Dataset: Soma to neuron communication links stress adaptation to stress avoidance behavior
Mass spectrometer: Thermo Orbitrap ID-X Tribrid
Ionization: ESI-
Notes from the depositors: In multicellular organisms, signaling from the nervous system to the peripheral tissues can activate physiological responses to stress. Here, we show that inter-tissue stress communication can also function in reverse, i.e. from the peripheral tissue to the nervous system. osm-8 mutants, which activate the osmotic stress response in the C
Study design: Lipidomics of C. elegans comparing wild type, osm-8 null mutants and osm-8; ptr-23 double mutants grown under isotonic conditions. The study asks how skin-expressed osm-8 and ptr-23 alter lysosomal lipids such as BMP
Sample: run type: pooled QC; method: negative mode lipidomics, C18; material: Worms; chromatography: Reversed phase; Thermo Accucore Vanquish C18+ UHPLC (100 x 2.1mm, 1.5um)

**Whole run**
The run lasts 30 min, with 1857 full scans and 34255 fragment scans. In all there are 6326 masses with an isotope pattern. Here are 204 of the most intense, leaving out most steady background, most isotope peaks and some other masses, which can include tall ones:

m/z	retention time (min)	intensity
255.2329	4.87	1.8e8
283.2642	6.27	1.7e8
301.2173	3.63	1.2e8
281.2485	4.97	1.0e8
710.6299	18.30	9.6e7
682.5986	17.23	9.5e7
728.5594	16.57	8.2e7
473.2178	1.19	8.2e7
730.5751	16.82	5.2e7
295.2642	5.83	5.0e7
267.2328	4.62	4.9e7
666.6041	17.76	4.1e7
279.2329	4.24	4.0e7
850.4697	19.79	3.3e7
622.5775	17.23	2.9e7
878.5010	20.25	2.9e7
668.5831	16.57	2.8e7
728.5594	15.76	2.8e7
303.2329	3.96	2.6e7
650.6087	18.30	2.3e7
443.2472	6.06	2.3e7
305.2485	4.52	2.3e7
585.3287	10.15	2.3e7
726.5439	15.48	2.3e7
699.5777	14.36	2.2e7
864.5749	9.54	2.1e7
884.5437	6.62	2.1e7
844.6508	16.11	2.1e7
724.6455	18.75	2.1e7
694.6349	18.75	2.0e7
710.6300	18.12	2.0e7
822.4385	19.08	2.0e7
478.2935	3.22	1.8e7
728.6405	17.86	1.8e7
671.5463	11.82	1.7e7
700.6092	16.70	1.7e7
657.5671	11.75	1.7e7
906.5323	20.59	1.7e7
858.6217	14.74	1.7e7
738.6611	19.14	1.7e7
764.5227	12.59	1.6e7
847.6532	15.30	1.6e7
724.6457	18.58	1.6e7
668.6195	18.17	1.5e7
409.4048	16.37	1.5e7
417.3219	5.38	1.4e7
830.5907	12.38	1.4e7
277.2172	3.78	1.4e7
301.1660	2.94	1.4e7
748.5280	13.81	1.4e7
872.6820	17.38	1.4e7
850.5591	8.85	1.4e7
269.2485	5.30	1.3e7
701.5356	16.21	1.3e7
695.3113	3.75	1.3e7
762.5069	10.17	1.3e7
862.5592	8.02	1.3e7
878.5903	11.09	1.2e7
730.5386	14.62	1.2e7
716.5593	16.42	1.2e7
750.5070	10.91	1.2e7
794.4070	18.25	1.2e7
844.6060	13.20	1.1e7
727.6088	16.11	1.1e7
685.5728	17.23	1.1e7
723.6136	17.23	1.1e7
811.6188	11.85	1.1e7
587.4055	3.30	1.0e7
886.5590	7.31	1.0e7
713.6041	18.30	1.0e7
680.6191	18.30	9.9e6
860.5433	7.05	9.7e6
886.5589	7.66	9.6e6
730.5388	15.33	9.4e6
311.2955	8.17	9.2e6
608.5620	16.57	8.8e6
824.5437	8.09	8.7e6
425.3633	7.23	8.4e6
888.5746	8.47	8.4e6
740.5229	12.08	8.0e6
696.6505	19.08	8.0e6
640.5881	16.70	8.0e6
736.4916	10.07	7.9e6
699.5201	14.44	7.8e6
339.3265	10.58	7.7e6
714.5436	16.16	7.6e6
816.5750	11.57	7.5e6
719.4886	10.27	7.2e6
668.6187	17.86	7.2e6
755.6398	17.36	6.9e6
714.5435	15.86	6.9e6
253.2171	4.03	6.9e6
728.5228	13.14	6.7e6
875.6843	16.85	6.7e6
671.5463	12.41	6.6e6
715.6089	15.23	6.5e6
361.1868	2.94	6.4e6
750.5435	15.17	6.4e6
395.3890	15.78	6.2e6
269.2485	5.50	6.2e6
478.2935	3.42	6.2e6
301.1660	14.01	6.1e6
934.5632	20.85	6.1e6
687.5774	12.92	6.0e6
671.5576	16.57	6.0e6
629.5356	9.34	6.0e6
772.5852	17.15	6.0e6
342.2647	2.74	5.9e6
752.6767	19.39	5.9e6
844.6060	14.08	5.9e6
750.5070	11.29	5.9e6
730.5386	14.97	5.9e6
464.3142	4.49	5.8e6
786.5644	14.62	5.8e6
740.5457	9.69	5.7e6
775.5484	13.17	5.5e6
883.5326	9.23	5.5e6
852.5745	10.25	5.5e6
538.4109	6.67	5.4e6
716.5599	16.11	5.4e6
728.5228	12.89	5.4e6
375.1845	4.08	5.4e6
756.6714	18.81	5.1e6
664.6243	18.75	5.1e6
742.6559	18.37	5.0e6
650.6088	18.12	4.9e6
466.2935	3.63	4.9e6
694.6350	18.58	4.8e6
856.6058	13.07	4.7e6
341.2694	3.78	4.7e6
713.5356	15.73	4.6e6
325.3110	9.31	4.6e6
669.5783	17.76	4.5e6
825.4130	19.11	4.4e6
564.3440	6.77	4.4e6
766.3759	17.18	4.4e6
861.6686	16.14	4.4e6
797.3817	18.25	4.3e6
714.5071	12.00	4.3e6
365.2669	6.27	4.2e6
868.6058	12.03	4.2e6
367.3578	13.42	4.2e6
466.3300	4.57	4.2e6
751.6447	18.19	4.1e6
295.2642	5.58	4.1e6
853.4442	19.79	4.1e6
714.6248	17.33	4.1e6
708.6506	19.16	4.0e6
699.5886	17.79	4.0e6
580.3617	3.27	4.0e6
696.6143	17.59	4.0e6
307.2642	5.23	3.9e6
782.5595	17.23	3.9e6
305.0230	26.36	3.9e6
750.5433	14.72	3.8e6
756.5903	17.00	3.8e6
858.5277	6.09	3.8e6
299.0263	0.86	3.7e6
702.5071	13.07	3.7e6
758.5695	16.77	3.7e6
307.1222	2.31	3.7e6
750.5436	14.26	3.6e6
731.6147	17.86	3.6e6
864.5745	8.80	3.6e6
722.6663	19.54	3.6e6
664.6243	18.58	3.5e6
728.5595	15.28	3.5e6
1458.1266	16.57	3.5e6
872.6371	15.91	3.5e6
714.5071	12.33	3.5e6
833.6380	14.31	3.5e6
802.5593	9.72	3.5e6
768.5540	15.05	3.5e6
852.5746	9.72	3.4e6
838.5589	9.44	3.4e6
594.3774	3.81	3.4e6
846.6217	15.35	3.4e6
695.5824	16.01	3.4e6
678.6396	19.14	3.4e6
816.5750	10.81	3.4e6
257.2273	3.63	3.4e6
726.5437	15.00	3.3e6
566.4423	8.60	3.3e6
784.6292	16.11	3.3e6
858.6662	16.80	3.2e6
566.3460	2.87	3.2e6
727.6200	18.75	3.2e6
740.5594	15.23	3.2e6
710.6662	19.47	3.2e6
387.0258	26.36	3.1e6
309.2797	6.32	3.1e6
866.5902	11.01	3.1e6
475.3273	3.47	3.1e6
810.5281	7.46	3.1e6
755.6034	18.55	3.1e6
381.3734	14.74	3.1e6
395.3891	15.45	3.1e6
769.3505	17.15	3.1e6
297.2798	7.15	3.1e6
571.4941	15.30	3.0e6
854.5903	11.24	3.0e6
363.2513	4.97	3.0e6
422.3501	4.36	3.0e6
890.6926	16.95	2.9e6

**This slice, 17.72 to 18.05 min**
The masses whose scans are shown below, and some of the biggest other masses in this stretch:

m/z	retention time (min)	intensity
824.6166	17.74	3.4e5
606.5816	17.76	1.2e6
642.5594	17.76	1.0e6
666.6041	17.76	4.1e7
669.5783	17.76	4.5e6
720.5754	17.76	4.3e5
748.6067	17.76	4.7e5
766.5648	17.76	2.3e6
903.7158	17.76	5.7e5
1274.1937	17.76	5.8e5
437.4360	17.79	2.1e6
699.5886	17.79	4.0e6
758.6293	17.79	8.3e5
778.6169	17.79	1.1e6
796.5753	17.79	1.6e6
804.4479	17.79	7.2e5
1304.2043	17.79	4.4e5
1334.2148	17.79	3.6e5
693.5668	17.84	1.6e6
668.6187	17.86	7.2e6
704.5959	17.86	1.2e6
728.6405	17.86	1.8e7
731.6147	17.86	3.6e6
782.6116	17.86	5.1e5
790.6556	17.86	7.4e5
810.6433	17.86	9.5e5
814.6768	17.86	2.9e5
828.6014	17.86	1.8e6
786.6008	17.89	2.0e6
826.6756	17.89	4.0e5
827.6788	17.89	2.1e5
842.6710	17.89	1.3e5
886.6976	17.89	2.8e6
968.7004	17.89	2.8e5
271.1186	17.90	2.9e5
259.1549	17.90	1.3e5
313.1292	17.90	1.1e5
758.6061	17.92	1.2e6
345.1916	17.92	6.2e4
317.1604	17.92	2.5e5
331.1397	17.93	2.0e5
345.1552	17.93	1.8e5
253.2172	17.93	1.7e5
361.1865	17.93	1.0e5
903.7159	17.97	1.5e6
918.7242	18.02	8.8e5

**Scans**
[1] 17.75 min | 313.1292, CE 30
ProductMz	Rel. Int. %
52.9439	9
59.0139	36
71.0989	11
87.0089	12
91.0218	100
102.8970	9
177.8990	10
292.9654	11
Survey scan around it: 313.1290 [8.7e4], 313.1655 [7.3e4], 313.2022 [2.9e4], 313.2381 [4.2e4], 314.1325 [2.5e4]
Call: Ion formula probably C15H21O7-. Another ion of the same compound would help confirm this. Some main peaks are unassigned, so the spectrum may be mixed. The spectrum may be mixed.

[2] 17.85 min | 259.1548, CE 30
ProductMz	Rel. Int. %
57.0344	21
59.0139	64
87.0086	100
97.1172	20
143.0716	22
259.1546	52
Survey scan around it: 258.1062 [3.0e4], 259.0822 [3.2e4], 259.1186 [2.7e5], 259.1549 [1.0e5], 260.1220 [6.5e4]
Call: Ion formula C13H23O5-; adduct and structure open.
Peaks: 259.1546 precursor; 143.0716 C7H11O3- (C6H12O2 lost); 87.0086 C3H3O3- (C10H20O2 lost); 59.0139 C2H3O2-; 57.0344 C3H5O-

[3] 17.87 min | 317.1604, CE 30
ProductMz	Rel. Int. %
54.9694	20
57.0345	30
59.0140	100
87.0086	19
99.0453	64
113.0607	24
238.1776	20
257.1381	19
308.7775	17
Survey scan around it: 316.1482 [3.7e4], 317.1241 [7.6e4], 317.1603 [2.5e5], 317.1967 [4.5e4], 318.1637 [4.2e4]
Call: Ion formula C15H25O7-; adduct and structure open.
Peaks: 113.0607 C6H9O2-; 99.0453 C5H7O2-; 87.0086 C3H3O3-; 59.0140 C2H3O2-; 57.0345 C3H5O-

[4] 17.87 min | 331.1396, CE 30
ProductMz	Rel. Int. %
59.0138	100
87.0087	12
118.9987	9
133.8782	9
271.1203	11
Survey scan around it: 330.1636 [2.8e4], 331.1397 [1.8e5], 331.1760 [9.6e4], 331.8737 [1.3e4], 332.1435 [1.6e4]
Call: Ion formula C15H23O8-; adduct and structure open.
Peaks: 118.9987 C3H3O5-; 87.0087 C3H3O3-; 59.0138 C2H3O2-

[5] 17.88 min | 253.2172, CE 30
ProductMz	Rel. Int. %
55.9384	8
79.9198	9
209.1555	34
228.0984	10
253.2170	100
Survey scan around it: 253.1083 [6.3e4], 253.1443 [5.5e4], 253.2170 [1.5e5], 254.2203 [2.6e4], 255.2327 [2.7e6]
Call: Ion formula C16H29O2-; adduct and structure open. Possibly formed in the source.
Peaks: 253.2170 precursor; 209.1555 C13H21O2- (C3H8 lost)

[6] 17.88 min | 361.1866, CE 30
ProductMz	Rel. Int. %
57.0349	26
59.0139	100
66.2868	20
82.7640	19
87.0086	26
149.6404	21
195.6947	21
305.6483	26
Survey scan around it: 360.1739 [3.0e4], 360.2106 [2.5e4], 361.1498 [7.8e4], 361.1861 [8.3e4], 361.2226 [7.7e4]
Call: Ion formula C17H29O8-; adduct and structure open. The spectrum may be mixed.
Peaks: 87.0086 C3H3O3-; 59.0139 C2H3O2-; 57.0349 C3H5O-

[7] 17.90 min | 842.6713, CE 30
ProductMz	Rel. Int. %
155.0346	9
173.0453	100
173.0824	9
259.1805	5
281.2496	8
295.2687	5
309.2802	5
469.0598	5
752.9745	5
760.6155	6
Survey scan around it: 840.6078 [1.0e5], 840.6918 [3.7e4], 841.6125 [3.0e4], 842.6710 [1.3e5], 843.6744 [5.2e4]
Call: No formula scored well. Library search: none.

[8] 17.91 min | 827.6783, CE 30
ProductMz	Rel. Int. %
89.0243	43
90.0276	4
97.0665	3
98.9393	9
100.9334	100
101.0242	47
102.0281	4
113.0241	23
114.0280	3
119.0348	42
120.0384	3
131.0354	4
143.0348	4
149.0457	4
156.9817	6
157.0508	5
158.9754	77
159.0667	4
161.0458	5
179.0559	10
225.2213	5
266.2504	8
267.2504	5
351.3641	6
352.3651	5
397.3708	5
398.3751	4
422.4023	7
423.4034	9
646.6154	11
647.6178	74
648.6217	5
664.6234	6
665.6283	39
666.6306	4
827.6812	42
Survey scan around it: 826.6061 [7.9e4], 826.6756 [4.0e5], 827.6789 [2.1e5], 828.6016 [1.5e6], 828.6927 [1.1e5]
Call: Ion formula probably C48H92NO9-. What was isolated is the M+1 isotope of that ion.

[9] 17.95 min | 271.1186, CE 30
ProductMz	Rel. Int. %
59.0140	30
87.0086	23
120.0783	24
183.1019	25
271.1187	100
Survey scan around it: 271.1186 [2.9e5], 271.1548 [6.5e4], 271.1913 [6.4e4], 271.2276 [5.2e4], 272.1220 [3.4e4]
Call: Ion formula C13H19O6-; adduct and structure open.
Peaks: 271.1187 precursor; 183.1019 C10H15O3- (C3H4O3 lost); 87.0086 C3H3O3- (C10H16O3 lost); 59.0140 C2H3O2-

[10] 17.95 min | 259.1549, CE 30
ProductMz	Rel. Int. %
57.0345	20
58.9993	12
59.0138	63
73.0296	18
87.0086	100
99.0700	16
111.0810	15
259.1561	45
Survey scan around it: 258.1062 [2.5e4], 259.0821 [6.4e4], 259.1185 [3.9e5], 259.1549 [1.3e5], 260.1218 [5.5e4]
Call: Ion formula C13H23O5-; adduct and structure open.
Peaks: 259.1561 precursor; 111.0810 C7H11O- (C6H12O4 lost); 87.0086 C3H3O3- (C10H20O2 lost); 73.0296 C3H5O2- (C10H18O3 lost); 59.0138 C2H3O2-; 57.0345 C3H5O-

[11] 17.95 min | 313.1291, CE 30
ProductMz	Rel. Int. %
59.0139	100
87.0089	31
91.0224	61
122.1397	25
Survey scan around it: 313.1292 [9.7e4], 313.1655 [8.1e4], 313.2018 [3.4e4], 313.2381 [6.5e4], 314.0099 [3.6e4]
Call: Ion formula C15H21O7-; adduct and structure open. Another ion of the same compound would help confirm this.
Peaks: 87.0089 C3H3O3-; 59.0139 C2H3O2-

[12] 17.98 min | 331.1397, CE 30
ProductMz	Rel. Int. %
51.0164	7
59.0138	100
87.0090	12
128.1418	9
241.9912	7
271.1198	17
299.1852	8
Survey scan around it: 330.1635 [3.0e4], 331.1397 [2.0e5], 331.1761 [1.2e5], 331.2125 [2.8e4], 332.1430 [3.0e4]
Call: Ion formula C15H23O8-; adduct and structure open.
Peaks: 87.0090 C3H3O3-; 59.0138 C2H3O2-

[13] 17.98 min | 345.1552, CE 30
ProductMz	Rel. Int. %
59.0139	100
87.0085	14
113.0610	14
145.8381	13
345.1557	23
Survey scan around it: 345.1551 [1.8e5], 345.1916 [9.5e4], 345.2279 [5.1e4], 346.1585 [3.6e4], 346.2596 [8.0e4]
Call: Ion formula C16H25O8-; adduct and structure open.
Peaks: 345.1557 precursor; 113.0610 C6H9O2-; 87.0085 C3H3O3-; 59.0139 C2H3O2-

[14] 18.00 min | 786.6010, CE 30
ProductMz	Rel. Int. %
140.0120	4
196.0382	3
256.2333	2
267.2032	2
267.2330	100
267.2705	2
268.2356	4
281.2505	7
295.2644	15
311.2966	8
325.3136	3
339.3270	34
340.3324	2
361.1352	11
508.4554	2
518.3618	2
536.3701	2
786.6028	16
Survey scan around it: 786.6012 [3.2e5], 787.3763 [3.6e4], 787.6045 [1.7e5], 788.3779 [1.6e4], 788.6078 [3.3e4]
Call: Level 3: PE 17:1_22:0 | C44H86NO8P | [M-H]-. Chain lengths come from the fragments; sn-positions and double-bond positions are open.
Peaks: 786.6028 precursor; 339.3270 C22H43O2-; 295.2644 C19H35O2-; 267.2330 C17H31O2-

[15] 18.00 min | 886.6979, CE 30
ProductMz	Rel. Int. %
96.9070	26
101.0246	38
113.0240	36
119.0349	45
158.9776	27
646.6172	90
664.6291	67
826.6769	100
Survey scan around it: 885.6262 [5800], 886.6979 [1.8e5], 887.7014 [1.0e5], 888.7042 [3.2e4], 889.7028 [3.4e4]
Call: C50H96NO11-; most likely C48H93NO9 as [M+CH3COO]-. No structure assigned. Likely class: Sphingolipids.
Peaks: 826.6769 C48H92NO9- (C2H4O2 lost); 119.0349 C4H7O4-; 113.0240 C5H5O3-; 101.0246 C4H5O3-

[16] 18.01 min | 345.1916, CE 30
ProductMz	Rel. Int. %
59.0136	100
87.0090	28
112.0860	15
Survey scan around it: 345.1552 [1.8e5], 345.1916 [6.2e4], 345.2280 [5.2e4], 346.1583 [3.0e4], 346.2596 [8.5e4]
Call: Ion formula C17H29O7-; adduct and structure open.
Peaks: 87.0090 C3H3O3-; 59.0136 C2H3O2-

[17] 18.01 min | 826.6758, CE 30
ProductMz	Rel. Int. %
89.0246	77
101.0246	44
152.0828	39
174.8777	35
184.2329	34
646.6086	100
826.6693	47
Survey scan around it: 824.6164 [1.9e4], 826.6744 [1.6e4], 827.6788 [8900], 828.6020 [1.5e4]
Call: Appears at about the same time as scan 15, and together they fit one molecule, C48H93NO9, as [M+CH3COO]- there and [M-H]- here. So this ion is probably C48H92NO9-.

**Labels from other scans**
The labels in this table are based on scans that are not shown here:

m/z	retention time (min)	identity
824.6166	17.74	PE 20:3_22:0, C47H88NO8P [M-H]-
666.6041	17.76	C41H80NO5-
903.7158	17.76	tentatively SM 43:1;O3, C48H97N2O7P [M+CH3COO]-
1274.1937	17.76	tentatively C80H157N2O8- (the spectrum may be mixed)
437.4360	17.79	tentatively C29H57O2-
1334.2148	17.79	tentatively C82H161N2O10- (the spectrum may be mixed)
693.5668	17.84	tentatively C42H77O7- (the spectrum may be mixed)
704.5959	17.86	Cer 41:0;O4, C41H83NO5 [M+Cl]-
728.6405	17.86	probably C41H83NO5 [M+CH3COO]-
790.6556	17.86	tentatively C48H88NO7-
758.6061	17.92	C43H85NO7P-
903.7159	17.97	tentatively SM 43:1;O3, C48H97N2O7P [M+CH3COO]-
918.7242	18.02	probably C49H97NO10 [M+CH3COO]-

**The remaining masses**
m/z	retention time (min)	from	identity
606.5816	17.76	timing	probably [M-H]- of the molecule that gives 666.6041 (C39H77NO3)
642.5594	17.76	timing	probably [M+Cl]- of the molecule that gives 666.6041 (C39H77NO3)
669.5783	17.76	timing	probably [M+NO3]- of the molecule that gives 666.6041 (C39H77NO3)
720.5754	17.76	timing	probably [M+CF3COO]- of the molecule that gives 666.6041 (C39H77NO3)
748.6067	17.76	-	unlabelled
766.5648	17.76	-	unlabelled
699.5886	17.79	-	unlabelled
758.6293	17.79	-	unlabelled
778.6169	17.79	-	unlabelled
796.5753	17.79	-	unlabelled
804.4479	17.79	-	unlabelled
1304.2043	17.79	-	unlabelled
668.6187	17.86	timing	probably [M-H]- of the molecule that gives 704.5959 (Cer 41:0;O4)
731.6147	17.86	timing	probably [M+NO3]- of the molecule that gives 704.5959 (Cer 41:0;O4)
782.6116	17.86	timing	probably [M+CF3COO]- of the molecule that gives 704.5959 (Cer 41:0;O4)
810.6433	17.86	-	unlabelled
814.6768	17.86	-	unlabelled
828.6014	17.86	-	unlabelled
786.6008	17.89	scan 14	PE 17:1_22:0, C44H86NO8P [M-H]-
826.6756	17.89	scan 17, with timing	probably [M-H]- of the molecule that gives 886.6976 (C48H93NO9)
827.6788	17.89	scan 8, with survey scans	probably an isotope peak of 826.6756
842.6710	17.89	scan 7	unlabelled
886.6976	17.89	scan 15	probably C48H93NO9 [M+CH3COO]-
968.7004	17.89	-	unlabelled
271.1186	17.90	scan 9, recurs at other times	C13H19O6- (perhaps background, or a peak's tail)
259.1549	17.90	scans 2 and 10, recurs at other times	C13H23O5- (perhaps background, or a peak's tail)
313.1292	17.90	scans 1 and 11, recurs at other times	tentatively C15H21O7- (the spectrum may be mixed) (perhaps background, or a peak's tail)
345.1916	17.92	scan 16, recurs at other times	C17H29O7- (perhaps background, or a peak's tail)
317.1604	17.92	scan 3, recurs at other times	C15H25O7- (perhaps background, or a peak's tail)
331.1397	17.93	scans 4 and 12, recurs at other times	C15H23O8- (perhaps background, or a peak's tail)
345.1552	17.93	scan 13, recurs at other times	C16H25O8- (perhaps background, or a peak's tail)
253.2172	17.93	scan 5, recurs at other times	C16H29O2- (perhaps background, or a peak's tail)
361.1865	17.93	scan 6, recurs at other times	C17H29O8- (the spectrum may be mixed) (perhaps background, or a peak's tail)

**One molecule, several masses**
- At 17.76 min, 5 masses probably come from one molecule, C39H77NO3: 666.6041 [M+CH3COO]-, 606.5816 [M-H]-, 642.5594 [M+Cl]-, 669.5783 [M+NO3]- and 720.5754 [M+CF3COO]-.
- At 17.86 min, 4 masses probably come from one molecule, Cer 41:0;O4 (C41H83NO5): 704.5959 [M+Cl]-, 668.6187 [M-H]-, 731.6147 [M+NO3]- and 782.6116 [M+CF3COO]-.
- At 17.89 min, 2 masses probably come from one molecule, C48H93NO9: 886.6976 [M+CH3COO]- and 826.6756 [M-H]-.